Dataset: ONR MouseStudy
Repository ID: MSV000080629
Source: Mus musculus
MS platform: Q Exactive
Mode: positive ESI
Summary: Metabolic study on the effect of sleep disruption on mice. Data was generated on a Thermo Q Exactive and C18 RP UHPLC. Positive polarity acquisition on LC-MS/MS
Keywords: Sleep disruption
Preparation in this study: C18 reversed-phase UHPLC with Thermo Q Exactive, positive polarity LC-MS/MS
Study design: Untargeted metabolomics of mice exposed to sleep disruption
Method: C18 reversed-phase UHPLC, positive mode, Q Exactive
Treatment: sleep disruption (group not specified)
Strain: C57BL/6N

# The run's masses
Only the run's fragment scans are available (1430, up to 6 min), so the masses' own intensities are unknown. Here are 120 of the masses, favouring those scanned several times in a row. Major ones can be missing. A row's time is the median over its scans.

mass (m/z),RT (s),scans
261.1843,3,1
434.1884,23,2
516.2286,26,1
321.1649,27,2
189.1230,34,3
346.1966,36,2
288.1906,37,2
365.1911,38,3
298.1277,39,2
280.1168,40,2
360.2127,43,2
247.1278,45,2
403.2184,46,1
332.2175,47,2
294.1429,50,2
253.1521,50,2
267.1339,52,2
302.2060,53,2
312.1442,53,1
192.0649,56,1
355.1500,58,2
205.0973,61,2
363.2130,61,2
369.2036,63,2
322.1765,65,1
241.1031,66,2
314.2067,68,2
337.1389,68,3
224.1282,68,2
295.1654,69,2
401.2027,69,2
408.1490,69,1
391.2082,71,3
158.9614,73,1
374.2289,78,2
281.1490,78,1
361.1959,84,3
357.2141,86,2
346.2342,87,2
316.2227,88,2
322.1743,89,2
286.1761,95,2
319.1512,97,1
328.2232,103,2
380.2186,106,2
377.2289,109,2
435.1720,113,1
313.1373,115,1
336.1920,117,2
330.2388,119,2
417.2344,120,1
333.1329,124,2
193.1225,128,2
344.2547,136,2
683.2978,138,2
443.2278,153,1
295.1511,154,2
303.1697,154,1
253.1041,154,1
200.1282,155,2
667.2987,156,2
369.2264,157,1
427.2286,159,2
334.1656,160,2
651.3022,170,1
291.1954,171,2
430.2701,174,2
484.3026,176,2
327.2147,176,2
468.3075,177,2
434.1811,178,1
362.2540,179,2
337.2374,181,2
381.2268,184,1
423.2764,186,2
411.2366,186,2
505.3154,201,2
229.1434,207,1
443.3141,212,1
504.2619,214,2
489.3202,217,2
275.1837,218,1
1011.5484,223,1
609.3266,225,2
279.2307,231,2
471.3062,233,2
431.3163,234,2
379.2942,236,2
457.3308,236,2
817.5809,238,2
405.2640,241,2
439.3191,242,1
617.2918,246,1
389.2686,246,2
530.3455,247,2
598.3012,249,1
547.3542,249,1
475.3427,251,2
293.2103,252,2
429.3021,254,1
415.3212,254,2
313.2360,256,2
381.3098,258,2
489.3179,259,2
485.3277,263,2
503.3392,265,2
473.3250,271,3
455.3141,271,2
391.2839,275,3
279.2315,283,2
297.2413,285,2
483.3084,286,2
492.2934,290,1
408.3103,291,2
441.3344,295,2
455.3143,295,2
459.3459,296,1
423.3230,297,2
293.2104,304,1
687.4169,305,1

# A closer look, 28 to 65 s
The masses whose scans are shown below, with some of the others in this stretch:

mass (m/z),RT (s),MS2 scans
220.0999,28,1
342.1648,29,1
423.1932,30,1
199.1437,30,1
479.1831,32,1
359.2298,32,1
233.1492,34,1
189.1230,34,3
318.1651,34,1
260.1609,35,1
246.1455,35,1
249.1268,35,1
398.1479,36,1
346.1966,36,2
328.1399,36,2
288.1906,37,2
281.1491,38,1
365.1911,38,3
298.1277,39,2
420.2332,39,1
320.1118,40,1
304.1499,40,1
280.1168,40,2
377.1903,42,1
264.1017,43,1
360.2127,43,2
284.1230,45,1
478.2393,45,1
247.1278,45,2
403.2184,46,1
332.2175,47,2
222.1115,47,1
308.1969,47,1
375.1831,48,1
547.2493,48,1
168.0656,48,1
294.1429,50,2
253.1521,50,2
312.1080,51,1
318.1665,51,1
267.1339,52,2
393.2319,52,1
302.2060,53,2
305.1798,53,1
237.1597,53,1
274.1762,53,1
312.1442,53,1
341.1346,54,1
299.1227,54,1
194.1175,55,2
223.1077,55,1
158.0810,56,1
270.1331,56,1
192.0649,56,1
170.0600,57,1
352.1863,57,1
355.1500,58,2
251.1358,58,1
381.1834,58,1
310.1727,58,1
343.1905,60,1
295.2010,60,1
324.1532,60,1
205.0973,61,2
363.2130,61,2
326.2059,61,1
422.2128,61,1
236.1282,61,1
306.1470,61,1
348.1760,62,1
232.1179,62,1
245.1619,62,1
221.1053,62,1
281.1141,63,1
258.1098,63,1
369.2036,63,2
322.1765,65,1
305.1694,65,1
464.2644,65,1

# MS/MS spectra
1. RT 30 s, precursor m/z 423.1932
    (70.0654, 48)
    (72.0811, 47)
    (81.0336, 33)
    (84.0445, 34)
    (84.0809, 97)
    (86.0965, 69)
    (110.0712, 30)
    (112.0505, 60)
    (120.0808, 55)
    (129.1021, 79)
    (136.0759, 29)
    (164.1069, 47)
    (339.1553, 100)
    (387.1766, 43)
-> Fragments with one fitting formula: 120.0808 C8H10N+, 86.0965 C5H12N+, 84.0809 C5H10N+, 84.0445 C4H6NO+, 72.0811 C4H10N+, 70.0654 C4H8N+. Commonly read as 120.0808 (phenylalanine immonium), 86.0965 (leucine or isoleucine immonium), 84.0809 (lysine or pipecolate immonium), though other structures fit.

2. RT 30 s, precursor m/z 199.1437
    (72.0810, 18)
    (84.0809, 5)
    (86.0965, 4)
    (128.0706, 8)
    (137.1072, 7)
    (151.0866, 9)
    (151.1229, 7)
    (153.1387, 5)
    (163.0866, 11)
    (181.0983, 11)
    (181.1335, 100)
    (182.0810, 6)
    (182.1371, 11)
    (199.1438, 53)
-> Composition C10H19N2O2+; not identified further. (p = 0.98).
Fragment ions: 72.0810: C4H10N+; 84.0809: C5H10N+; 86.0965: C5H12N+; 128.0706: C6H10NO2+ (C4H9N lost); 137.1072: C8H13N2+ (C2H6O2 lost); 151.0866: C8H11N2O+; 151.1229: C9H15N2+ (CH4O2 lost); 153.1387: C9H17N2+ (CH2O2 lost); 181.1335: C10H17N2O+ (H2O lost); 199.1438: precursor

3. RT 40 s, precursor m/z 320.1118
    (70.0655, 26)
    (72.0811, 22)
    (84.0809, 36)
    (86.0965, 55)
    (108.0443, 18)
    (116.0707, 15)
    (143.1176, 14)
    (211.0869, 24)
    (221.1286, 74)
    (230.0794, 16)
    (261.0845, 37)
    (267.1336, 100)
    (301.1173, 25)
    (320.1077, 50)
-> C14H19NNaO6+; most likely C14H19NO6 as [M+Na]+. No structure assigned.

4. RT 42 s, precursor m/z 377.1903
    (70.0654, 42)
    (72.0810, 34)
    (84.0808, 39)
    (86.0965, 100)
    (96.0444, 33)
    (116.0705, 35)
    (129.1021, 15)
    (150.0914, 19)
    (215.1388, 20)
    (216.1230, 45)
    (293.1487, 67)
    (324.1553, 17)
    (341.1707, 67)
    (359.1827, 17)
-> C16H29N2O8+; most likely C16H28N2O8 as [M+H]+. No structure assigned. (p = 0.92). Class: Carboxylic acids and derivatives.
Fragment ions: 70.0654: C4H8N+; 72.0810: C4H10N+; 84.0808: C5H10N+; 86.0965: C5H12N+; 96.0444: C5H6NO+; 116.0705: C5H10NO2+; 129.1021: C6H13N2O+; 150.0914: C9H12NO+; 215.1388: C10H19N2O3+; 216.1230: C10H18NO4+; 293.1487: C15H21N2O4+; 341.1707: C16H25N2O6+ (2 H2O lost); 359.1827: C16H27N2O7+ (H2O lost)

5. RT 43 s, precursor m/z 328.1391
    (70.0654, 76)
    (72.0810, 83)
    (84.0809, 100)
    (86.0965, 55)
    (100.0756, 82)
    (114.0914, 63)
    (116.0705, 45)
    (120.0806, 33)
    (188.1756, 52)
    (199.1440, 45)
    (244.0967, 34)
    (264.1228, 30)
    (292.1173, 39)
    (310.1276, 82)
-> C15H22NO7+; most likely C15H21NO7 as [M+H]+. No structure assigned. (p = 0.89).
Fragment ions: 70.0654: C4H8N+; 72.0810: C4H10N+; 84.0809: C5H10N+; 86.0965: C5H12N+; 100.0756: C5H10NO+; 114.0914: C6H12NO+; 116.0705: C5H10NO2+; 120.0806: C8H10N+; 244.0967: C14H14NO3+; 264.1228: C14H18NO4+ (CH2O2 + H2O lost); 292.1173: C15H18NO5+ (2 H2O lost); 310.1276: C15H20NO6+ (H2O lost)

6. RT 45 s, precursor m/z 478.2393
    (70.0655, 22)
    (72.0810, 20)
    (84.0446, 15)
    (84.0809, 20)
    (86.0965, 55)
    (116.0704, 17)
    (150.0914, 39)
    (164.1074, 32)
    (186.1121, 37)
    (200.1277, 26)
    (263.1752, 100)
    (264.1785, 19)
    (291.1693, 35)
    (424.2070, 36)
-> Mass differences fit 3 H2O to 424.2070. Fragments with one fitting formula: 164.1074 C10H14NO+, 116.0704 C5H10NO2+, 86.0965 C5H12N+, 84.0809 C5H10N+, 84.0446 C4H6NO+, 72.0810 C4H10N+, 70.0655 C4H8N+. Commonly read as 86.0965 (leucine or isoleucine immonium), 84.0809 (lysine or pipecolate immonium), 84.0446 (glutamate or glutamine fragment), though other structures fit.

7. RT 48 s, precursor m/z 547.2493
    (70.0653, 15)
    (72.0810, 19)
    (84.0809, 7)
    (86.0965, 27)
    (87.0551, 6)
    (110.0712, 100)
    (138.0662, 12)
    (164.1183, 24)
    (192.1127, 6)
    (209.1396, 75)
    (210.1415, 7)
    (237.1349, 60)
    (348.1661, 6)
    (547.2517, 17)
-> C25H35N6O8+; most likely C25H34N6O8 as [M+H]+. No structure assigned. (p = 0.98). Class: Polypeptides.
Fragment ions: 70.0653: C4H8N+; 72.0810: C4H10N+; 84.0809: C5H10N+; 86.0965: C5H12N+; 87.0551: C3H7N2O+; 110.0712: C5H8N3+; 138.0662: C6H8N3O+; 164.1183: C9H14N3+; 192.1127: C10H14N3O+; 237.1349: C11H17N4O2+; 547.2517: precursor
Structure candidates for C25H34N6O8 [M+H]+, most likely first: 22% CC(C)C(NC(=O)C(N)Cc1cnc[nH]1)C(=O)NC(CCC(=O)O)C(=O)NC(Cc1ccc(O)cc1)C(=O)O (in silico); 78% other

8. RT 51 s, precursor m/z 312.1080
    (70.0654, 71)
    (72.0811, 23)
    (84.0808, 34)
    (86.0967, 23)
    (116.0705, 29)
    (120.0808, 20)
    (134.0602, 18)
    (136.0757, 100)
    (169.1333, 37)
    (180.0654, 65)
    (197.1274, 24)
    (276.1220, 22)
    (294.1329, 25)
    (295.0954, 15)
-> Best ion formula, uncertain: C14H18NO7+. (p = 0.57).
Fragment ions: 70.0654: C4H8N+; 72.0811: C4H10N+; 84.0808: C5H10N+; 86.0967: C5H12N+; 116.0705: C5H10NO2+; 120.0808: C8H10N+; 134.0602: C8H8NO+; 136.0757: C8H10NO+; 180.0654: C9H10NO3+

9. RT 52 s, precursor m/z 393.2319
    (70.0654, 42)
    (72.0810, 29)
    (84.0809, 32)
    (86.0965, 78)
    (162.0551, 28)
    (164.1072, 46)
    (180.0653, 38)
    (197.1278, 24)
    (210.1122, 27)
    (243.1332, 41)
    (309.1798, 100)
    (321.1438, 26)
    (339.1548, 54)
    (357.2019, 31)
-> Fragments with one fitting formula: 86.0965 C5H12N+, 84.0809 C5H10N+, 72.0810 C4H10N+, 70.0654 C4H8N+. Commonly read as 86.0965 (leucine or isoleucine immonium), 84.0809 (lysine or pipecolate immonium), 70.0654 (proline immonium), though other structures fit.

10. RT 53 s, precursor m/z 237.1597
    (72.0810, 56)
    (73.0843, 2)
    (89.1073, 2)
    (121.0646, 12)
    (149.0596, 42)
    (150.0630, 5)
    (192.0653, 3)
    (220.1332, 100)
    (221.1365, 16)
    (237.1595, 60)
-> C13H21N2O2+; most likely C13H20N2O2 as [M+H]+. No structure assigned. (p = 0.97). Class: Benzene and substituted derivatives.
Fragment ions: 72.0810: C4H10N+; 121.0646: C8H9O+; 149.0596: C9H9O2+ (C4H12N2 lost); 220.1332: C13H18NO2+ (NH3 lost); 237.1595: precursor
Structure candidates for C13H20N2O2 [M+H]+, most likely first: 10% N-(4-aminobutyl)-3-(2-hydroxyphenyl)propanamide, NCCCCNC(=O)CCc1ccccc1O; 8% N-(4-aminobutyl)-3-(4-hydroxyphenyl)propanimidic acid, NCCCCNC(=O)CCc1ccc(O)cc1; 3% NCCCCNC(=O)CCc1cccc(O)c1 (in silico); 79% other

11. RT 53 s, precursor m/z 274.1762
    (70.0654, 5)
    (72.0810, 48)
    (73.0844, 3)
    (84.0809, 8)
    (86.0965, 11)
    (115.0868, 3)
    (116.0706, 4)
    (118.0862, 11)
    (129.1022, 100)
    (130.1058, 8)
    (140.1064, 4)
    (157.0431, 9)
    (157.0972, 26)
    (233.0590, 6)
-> C12H24N3O4+; most likely C12H23N3O4 as [M+H]+. No structure assigned. (p = 0.97).
Fragment ions: 70.0654: C4H8N+; 72.0810: C4H10N+; 84.0809: C5H10N+; 86.0965: C5H12N+; 116.0706: C5H10NO2+; 118.0862: C5H12NO2+; 129.1022: C6H13N2O+; 140.1064: C8H14NO+; 157.0972: C7H13N2O2+
Structure candidates for C12H23N3O4 [M+H]+, most likely first: 45% Gly-Val-Val, CC(C)C(NC(=O)C(NC(=O)CN)C(C)C)C(=O)O; 5% Val-Gly-Val, CC(C)C(N)C(=O)NCC(=O)NC(C(=O)O)C(C)C; 50% other

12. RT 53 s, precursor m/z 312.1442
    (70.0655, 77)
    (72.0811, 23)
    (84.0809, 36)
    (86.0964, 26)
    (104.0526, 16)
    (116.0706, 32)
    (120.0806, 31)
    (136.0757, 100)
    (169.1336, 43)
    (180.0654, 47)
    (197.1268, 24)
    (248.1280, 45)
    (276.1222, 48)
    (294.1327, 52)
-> C15H22NO6+; most likely C15H21NO6 as [M+H]+. No structure assigned. (p = 0.93).
Fragment ions: 70.0655: C4H8N+; 72.0811: C4H10N+; 84.0809: C5H10N+; 86.0964: C5H12N+; 116.0706: C5H10NO2+; 120.0806: C8H10N+; 136.0757: C8H10NO+; 180.0654: C9H10NO3+; 248.1280: C14H18NO3+ (CH2O2 + H2O lost); 276.1222: C15H18NO4+ (2 H2O lost); 294.1327: C15H20NO5+ (H2O lost)

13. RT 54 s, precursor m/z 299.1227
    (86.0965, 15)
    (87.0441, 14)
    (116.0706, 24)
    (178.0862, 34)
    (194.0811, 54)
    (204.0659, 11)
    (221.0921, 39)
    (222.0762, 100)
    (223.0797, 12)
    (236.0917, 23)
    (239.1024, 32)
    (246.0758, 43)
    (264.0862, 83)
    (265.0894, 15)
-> Best ion formula, uncertain: C13H19N2O6+. (p = 0.74).
Fragment ions: 86.0965: C5H12N+; 87.0441: C4H7O2+; 116.0706: C5H10NO2+; 178.0862: C10H12NO2+; 194.0811: C10H12NO3+; 204.0659: C11H10NO3+; 221.0921: C11H13N2O3+ (C2H6O3 lost); 222.0762: C11H12NO4+ (C2H7NO2 lost); 236.0917: C12H14NO4+ (CH5NO2 lost); 239.1024: C11H15N2O4+ (C2H4O2 lost); 246.0758: C13H12NO4+ (2 H2O + NH3 lost); 264.0862: C13H14NO5+ (H2O + NH3 lost)
Structure candidates for C13H15NO6 [M+NH4]+, most likely first: 16% O=C(O)CCc1cc(O)c2n(c1=O)C(C(=O)O)CCC2; 84% other

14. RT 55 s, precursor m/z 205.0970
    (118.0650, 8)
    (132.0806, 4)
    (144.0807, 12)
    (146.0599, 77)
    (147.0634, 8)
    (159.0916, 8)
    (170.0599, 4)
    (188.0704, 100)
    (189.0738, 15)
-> [M+H]+ of Tryptophan (C11H12N2O2); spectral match. NC(Cc1c[nH]c2ccccc12)C(=O)O Could also be O=C(O)CNCc1c[nH]c2ccccc12.
Fragment ions: 118.0650: C8H8N+ (C3H5NO2 lost); 132.0806: C9H10N+ (C2H3NO2 lost); 144.0807: C10H10N+ (CH3NO2 lost); 146.0599: C9H8NO+ (C2H5NO lost); 159.0916: C10H11N2+ (CH2O2 lost); 170.0599: C11H8NO+ (H2O + NH3 lost); 188.0704: C11H10NO2+ (NH3 lost)

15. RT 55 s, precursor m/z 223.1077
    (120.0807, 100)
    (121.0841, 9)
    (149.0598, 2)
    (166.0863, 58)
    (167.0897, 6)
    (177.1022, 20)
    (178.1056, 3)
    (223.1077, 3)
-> Glycyl-L-phenylalanine, C11H14N2O3, [M+H]+, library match (level 2). SMILES NCC(=O)NC(Cc1ccccc1)C(=O)O. Class: Organic acids and derivatives > Carboxylic acids and derivatives.
Fragment ions: 120.0807: C8H10N+ phenylalanine immonium; 149.0598: C9H9O2+ (piece *C(Cc1ccccc1)C(=O)O); 166.0863: C9H12NO2+ (piece *NC(Cc1ccccc1)C(=O)O); 177.1022: C10H13N2O+ (CH2O2 lost); 223.1077: precursor

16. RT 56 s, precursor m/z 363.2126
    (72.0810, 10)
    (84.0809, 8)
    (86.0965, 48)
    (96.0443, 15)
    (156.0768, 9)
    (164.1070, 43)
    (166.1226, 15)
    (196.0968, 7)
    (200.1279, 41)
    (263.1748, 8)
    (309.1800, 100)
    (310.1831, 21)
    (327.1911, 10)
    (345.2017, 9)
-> C16H31N2O7+; most likely C16H30N2O7 as [M+H]+. No structure assigned. (p = 0.98).
Fragment ions: 72.0810: C4H10N+; 84.0809: C5H10N+; 86.0965: C5H12N+; 96.0443: C5H6NO+; 164.1070: C10H14NO+; 166.1226: C10H16NO+; 196.0968: C10H14NO3+; 200.1279: C10H18NO3+; 263.1748: C15H23N2O2+; 309.1800: C16H25N2O4+ (3 H2O lost); 327.1911: C16H27N2O5+ (2 H2O lost); 345.2017: C16H29N2O6+ (H2O lost)

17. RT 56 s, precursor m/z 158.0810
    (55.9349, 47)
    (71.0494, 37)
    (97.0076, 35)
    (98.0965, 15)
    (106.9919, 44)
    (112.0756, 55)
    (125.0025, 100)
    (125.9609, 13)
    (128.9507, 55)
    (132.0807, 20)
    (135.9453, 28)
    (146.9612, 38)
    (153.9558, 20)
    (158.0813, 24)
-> C7H12NO3+; most likely C7H11NO3 as [M+H]+. No structure assigned. Some main peaks are unassigned, so the spectrum may be mixed.

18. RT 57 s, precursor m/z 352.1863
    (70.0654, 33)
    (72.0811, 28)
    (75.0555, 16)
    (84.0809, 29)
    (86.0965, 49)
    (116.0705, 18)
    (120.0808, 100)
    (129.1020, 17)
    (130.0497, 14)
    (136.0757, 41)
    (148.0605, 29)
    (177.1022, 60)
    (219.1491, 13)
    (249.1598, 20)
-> C17H26N3O5+; most likely C17H25N3O5 as [M+H]+. No structure assigned. (p = 0.98).
Fragment ions: 70.0654: C4H8N+; 72.0811: C4H10N+; 75.0555: C2H7N2O+; 84.0809: C5H10N+; 86.0965: C5H12N+; 116.0705: C5H10NO2+; 120.0808: C8H10N+; 129.1020: C6H13N2O+; 130.0497: C5H8NO3+; 136.0757: C8H10NO+; 148.0605: C5H10NO4+; 177.1022: C10H13N2O+; 219.1491: C13H19N2O+; 249.1598: C14H21N2O2+

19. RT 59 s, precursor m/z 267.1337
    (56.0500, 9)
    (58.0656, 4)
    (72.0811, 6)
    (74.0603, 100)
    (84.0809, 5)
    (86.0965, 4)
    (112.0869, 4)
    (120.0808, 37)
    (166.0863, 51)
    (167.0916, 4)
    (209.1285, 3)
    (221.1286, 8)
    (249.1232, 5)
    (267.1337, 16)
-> [M+H]+, C13H18N2O4, CC(O)C(N)C(=O)NC(Cc1ccccc1)C(=O)O, H-Thr-Phe-OH [level 2].
Fragment ions: 56.0500: C3H6N+; 58.0656: C3H8N+; 72.0811: C4H10N+; 74.0603: C3H8NO+; 84.0809: C5H10N+; 86.0965: C5H12N+; 120.0808: C8H10N+ phenylalanine immonium; 166.0863: C9H12NO2+ (piece *NC(Cc1ccccc1)C(=O)O); 221.1286: C12H17N2O2+ (CH2O2 lost); 249.1232: C13H17N2O3+ (H2O lost); 267.1337: precursor

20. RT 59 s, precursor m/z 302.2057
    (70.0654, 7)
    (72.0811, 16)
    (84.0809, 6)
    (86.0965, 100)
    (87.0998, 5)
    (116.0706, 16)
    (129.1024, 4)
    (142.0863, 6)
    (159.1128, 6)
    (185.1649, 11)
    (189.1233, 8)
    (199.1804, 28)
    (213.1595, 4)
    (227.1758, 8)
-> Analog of H-Leu-Ile-OH (CCC(C)C(NC(=O)C(N)CC(C)C)C(=O)O); mass difference +57.0215, +C2H3NO. Ion C14H28N3O4+, neutral C14H27N3O4. The scaffold is a hypothesis.
Fragment ions: 70.0654: C4H8N+; 72.0811: C4H10N+; 84.0809: C5H10N+; 86.0965: C5H12N+; 116.0706: C5H10NO2+; 129.1024: C6H13N2O+; 185.1649: C10H21N2O+; 189.1233: C8H17N2O3+; 199.1804: C11H23N2O+

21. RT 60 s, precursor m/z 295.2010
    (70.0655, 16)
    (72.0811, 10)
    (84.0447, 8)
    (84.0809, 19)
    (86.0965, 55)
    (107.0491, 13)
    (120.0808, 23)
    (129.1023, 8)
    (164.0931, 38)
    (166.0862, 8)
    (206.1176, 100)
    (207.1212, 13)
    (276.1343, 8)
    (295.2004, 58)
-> Composition C16H27N2O3+; not identified further. (p = 0.96).
Fragment ions: 70.0655: C4H8N+; 72.0811: C4H10N+; 84.0447: C4H6NO+; 84.0809: C5H10N+; 86.0965: C5H12N+; 107.0491: C7H7O+; 120.0808: C8H10N+; 129.1023: C6H13N2O+; 166.0862: C9H12NO2+; 206.1176: C12H16NO2+ (C4H11NO lost); 295.2004: precursor
Structure candidates for C16H23NO3 [M+NH4]+, most likely first: 16% Phe-C7:0, CCCCCCC(=O)NC(Cc1ccccc1)C(=O)O; 84% other

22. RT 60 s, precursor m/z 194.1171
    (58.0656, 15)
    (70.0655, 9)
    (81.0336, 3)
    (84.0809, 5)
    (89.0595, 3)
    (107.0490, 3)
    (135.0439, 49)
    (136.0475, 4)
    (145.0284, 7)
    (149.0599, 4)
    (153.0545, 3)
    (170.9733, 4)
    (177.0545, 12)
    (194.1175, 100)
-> Composition C11H16NO2+; not identified further. (p = 1.00).
Fragment ions: 58.0656: C3H8N+; 70.0655: C4H8N+; 81.0336: C5H5O+; 84.0809: C5H10N+; 107.0490: C7H7O+ (C4H9NO lost); 135.0439: C8H7O2+ (C3H9N lost); 149.0599: C9H9O2+ (C2H7N lost); 194.1175: precursor

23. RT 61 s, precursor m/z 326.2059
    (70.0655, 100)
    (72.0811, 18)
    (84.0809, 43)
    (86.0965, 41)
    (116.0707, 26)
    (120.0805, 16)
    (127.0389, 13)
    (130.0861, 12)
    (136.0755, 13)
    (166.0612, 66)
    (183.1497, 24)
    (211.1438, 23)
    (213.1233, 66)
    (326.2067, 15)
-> [M+H]+ of C16H27N3O4; a weak lead is Ile-Pro-Pro, CCC(C)C(N)C(=O)N1CCCC1C(=O)N1CCCC1C(=O)O or something close to it. (p = 0.52). Class: Polypeptides.
Fragment ions: 70.0655: C4H8N+; 72.0811: C4H10N+; 84.0809: C5H10N+; 86.0965: C5H12N+; 116.0707: C5H10NO2+; 120.0805: C8H10N+; 127.0389: C6H7O3+; 130.0861: C6H12NO2+; 136.0755: C8H10NO+; 166.0612: C7H8N3O2+; 183.1497: C10H19N2O+; 211.1438: C11H19N2O2+; 213.1233: C10H17N2O3+; 326.2067: precursor

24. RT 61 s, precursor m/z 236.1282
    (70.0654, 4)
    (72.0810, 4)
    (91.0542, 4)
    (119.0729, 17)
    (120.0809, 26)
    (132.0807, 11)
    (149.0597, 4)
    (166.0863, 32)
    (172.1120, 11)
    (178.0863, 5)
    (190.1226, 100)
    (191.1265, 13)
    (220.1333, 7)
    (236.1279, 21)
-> C13H18NO3+; most likely C13H17NO3 as [M+H]+. No structure assigned. (p = 0.95). Class: Carboxylic acids and derivatives.
Fragment ions: 70.0654: C4H8N+; 119.0729: C8H9N+•; 120.0809: C8H10N+; 132.0807: C9H10N+; 166.0863: C9H12NO2+ (C4H6O lost); 172.1120: C12H14N+ (CH2O2 + H2O lost); 178.0863: C10H12NO2+ (C3H6O lost); 190.1226: C12H16NO+ (CH2O2 lost); 236.1279: precursor
Structure candidates for C13H17NO3 [M+H]+, most likely first: 19% CC(=O)C(C)NC(Cc1ccccc1)C(=O)O (in silico); 81% other

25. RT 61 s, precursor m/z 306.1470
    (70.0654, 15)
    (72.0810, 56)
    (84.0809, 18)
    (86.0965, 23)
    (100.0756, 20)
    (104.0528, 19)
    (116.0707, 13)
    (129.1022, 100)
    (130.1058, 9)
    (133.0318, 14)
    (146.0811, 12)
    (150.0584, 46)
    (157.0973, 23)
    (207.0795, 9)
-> C12H24N3O4S+; most likely C12H23N3O4S as [M+H]+. No structure assigned. (p = 0.97). Class: Carboxylic acids and derivatives.
Fragment ions: 70.0654: C4H8N+; 72.0810: C4H10N+; 84.0809: C5H10N+; 86.0965: C5H12N+; 100.0756: C5H10NO+; 104.0528: C4H10NS+; 116.0707: C5H10NO2+; 129.1022: C6H13N2O+; 133.0318: C5H9O2S+; 146.0811: C6H12NO3+; 150.0584: C5H12NO2S+; 157.0973: C7H13N2O2+; 207.0795: C7H15N2O3S+ (C5H9NO lost)
Structure candidates for C12H23N3O4S [M+H]+, most likely first: 23% Val-Gly-Met, CSCCC(NC(=O)CNC(=O)C(N)C(C)C)C(=O)O; 10% Gly-Val-Met, CSCCC(NC(=O)C(NC(=O)CN)C(C)C)C(=O)O; 67% other

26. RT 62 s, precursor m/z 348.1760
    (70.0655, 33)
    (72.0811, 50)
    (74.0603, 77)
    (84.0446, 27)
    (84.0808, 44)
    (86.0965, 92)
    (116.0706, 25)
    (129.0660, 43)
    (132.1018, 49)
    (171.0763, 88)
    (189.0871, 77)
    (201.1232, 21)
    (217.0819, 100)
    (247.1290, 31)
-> C14H26N3O7+; most likely C14H25N3O7 as [M+H]+. No structure assigned. (p = 0.95).
Fragment ions: 70.0655: C4H8N+; 72.0811: C4H10N+; 74.0603: C3H8NO+; 84.0446: C4H6NO+; 84.0808: C5H10N+; 86.0965: C5H12N+; 116.0706: C5H10NO2+; 129.0660: C5H9N2O2+; 132.1018: C6H14NO2+; 171.0763: C7H11N2O3+; 189.0871: C7H13N2O4+; 201.1232: C9H17N2O3+; 217.0819: C8H13N2O5+; 247.1290: C10H19N2O5+

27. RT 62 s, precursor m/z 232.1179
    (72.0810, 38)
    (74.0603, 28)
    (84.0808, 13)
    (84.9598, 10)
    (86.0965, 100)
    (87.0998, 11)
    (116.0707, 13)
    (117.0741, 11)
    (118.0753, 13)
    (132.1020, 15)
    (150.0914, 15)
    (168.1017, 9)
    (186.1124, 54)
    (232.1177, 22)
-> C10H18NO5+; most likely C10H17NO5 as [M+H]+. No structure assigned. (p = 0.95).
Fragment ions: 72.0810: C4H10N+; 74.0603: C3H8NO+; 84.0808: C5H10N+; 86.0965: C5H12N+; 116.0707: C5H10NO2+; 132.1020: C6H14NO2+; 150.0914: C9H12NO+; 168.1017: C9H14NO2+ (CH2O2 + H2O lost); 186.1124: C9H16NO3+ (CH2O2 lost); 232.1177: precursor

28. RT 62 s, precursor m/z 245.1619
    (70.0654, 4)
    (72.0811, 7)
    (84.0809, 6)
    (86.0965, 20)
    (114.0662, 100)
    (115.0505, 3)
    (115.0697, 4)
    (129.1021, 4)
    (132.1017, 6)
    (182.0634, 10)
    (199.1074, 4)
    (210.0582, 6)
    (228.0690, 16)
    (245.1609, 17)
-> C10H21N4O3+; most likely C10H20N4O3 as [M+H]+. No structure assigned. (p = 0.98).
Fragment ions: 72.0811: C4H10N+; 84.0809: C5H10N+; 86.0965: C5H12N+; 114.0662: C4H8N3O+; 132.1017: C6H14NO2+; 245.1609: precursor
Structure candidates for C10H20N4O3 [M+H]+, most likely first: 16% CCC(C)C(NC(=O)CN(C)C(=N)N)C(=O)O; 11% CC(C)CC(NC(=O)CN(C)C(=N)N)C(=O)O; 73% other

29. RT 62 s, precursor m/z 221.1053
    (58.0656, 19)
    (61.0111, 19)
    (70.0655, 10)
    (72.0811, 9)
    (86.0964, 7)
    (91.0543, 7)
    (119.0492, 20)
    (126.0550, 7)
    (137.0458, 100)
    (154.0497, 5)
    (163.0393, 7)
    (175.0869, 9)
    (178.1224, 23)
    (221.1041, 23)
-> Fragments with one fitting formula: 91.0543 C7H7+, 86.0964 C5H12N+, 72.0811 C4H10N+, 70.0655 C4H8N+, 58.0656 C3H8N+.

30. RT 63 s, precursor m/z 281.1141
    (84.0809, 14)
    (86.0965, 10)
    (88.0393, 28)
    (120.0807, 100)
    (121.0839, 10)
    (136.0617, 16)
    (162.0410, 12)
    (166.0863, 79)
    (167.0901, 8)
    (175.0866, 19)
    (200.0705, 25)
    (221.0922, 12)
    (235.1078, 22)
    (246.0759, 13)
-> Level 2: Asp-Phe | C13H16N2O5 | [M+H]+ | NC(CC(=O)O)C(=O)NC(Cc1ccccc1)C(=O)O.
Fragment ions: 88.0393: C3H6NO2+; 120.0807: C8H10N+ phenylalanine immonium; 166.0863: C9H12NO2+ (piece *NC(Cc1ccccc1)C(=O)O); 175.0866: C10H11N2O+; 200.0705: C12H10NO2+; 221.0922: C11H13N2O3+ (piece *C(N)C(=O)NC(Cc1ccccc1)C(=O)O); 235.1078: C12H15N2O3+ (CH2O2 lost); 246.0759: C13H12NO4+ (H2O + NH3 lost)

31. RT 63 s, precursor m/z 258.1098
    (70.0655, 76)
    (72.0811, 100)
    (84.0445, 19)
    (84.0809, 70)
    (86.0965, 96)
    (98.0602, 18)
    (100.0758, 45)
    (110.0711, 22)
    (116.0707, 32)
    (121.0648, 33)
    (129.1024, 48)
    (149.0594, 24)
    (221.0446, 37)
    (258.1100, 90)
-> Comes out with scan 24, and the two masses fit one molecule, C13H17NO3, as [M+H]+ there and [M+Na]+ here. Tentatively 2-(3-oxobutylamino)-3-phenylpropanoic acid, CC(=O)CCNC(Cc1ccccc1)C(=O)O (C13H17NO3, [M+Na]+). Another ion of the same compound would help confirm this. (p = 0.58).
Fragment ions: 70.0655: C4H8N+; 72.0811: C4H10N+; 84.0445: C4H6NO+; 84.0809: C5H10N+; 86.0965: C5H12N+; 98.0602: C5H8NO+; 100.0758: C5H10NO+; 116.0707: C5H10NO2+; 121.0648: C8H9O+; 149.0594: C9H9O2+; 258.1100: precursor

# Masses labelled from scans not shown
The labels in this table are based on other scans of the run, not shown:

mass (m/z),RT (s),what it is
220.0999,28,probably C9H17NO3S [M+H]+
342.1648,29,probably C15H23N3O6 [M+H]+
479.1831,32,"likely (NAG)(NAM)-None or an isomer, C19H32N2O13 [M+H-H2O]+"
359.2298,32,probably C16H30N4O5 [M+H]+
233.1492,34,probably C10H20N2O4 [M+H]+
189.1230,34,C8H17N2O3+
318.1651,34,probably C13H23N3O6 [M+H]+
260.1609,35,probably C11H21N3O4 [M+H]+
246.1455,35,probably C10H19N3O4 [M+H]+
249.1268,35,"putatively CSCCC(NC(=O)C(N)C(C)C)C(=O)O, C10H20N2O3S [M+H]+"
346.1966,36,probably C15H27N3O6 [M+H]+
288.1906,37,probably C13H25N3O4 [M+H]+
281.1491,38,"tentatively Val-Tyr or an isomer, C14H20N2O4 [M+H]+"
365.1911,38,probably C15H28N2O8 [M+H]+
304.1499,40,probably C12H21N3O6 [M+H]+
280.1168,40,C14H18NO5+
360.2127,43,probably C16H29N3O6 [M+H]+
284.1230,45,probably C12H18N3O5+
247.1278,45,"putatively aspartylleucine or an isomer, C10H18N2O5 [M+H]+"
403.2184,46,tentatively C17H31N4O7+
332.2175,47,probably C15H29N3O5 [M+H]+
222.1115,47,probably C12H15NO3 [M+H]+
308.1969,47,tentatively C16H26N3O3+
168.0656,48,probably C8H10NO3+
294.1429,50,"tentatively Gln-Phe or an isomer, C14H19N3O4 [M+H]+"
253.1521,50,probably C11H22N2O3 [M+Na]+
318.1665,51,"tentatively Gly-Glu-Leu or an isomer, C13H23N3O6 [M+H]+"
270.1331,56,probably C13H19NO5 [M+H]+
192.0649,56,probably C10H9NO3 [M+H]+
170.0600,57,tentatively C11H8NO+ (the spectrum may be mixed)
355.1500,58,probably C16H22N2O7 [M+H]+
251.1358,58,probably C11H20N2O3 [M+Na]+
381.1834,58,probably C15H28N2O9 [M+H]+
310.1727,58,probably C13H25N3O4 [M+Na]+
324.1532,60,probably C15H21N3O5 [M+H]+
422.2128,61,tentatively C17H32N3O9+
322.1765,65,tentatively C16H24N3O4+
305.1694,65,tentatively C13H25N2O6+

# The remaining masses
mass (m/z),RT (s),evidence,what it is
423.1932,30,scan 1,not assigned
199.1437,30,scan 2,C10H19N2O2+
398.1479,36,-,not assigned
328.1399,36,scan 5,probably C15H21NO7 [M+H]+
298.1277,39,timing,probably [M+H]+ of the molecule that gives 320.1118 (C14H19NO6)
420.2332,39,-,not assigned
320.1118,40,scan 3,probably C14H19NO6 [M+Na]+
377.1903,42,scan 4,probably C16H28N2O8 [M+H]+
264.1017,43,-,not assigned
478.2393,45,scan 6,not assigned
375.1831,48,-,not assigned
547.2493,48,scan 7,probably C25H34N6O8 [M+H]+
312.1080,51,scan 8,tentatively C14H18NO7+
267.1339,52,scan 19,"putatively H-Thr-Phe-OH, C13H18N2O4 [M+H]+"
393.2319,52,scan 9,not assigned
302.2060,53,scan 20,C14H28N3O4+
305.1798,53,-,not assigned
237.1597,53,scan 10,probably C13H20N2O2 [M+H]+
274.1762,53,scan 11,probably C12H23N3O4 [M+H]+
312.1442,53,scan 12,probably C15H21NO6 [M+H]+
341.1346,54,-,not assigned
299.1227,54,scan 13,tentatively C13H19N2O6+
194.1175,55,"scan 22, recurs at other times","C11H16NO2+ (perhaps background, or a peak's tail)"
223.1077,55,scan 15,"putatively Glycyl-L-phenylalanine, C11H14N2O3 [M+H]+"
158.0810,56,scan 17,probably C7H11NO3 [M+H]+ (the spectrum may be mixed)
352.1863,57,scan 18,probably C17H25N3O5 [M+H]+
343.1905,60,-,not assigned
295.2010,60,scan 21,C16H27N2O3+
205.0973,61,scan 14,"putatively Tryptophan or an isomer, C11H12N2O2 [M+H]+"
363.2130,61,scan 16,probably C16H30N2O7 [M+H]+
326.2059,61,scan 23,"tentatively Ile-Pro-Pro or an isomer, C16H27N3O4 [M+H]+"
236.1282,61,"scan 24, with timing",probably [M+H]+ of the molecule that gives 258.1098 (tentatively 2-(3-oxobutylamino)-3-phenylpropanoic acid)
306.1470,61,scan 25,probably C12H23N3O4S [M+H]+
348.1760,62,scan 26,probably C14H25N3O7 [M+H]+
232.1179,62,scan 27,probably C10H17NO5 [M+H]+
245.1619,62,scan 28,probably C10H20N4O3 [M+H]+
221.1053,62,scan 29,not assigned
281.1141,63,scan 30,"putatively Asp-Phe, C13H16N2O5 [M+H]+"
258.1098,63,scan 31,"tentatively 2-(3-oxobutylamino)-3-phenylpropanoic acid, C13H17NO3 [M+Na]+"
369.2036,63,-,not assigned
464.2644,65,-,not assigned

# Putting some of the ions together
- At 40 s, 2 masses probably come from one molecule, C14H19NO6: 320.1118 [M+Na]+ and 298.1277 [M+H]+.
- At 63 s, 2 masses probably come from one molecule, tentatively 2-(3-oxobutylamino)-3-phenylpropanoic acid (C13H17NO3): 258.1098 [M+Na]+ and 236.1282 [M+H]+.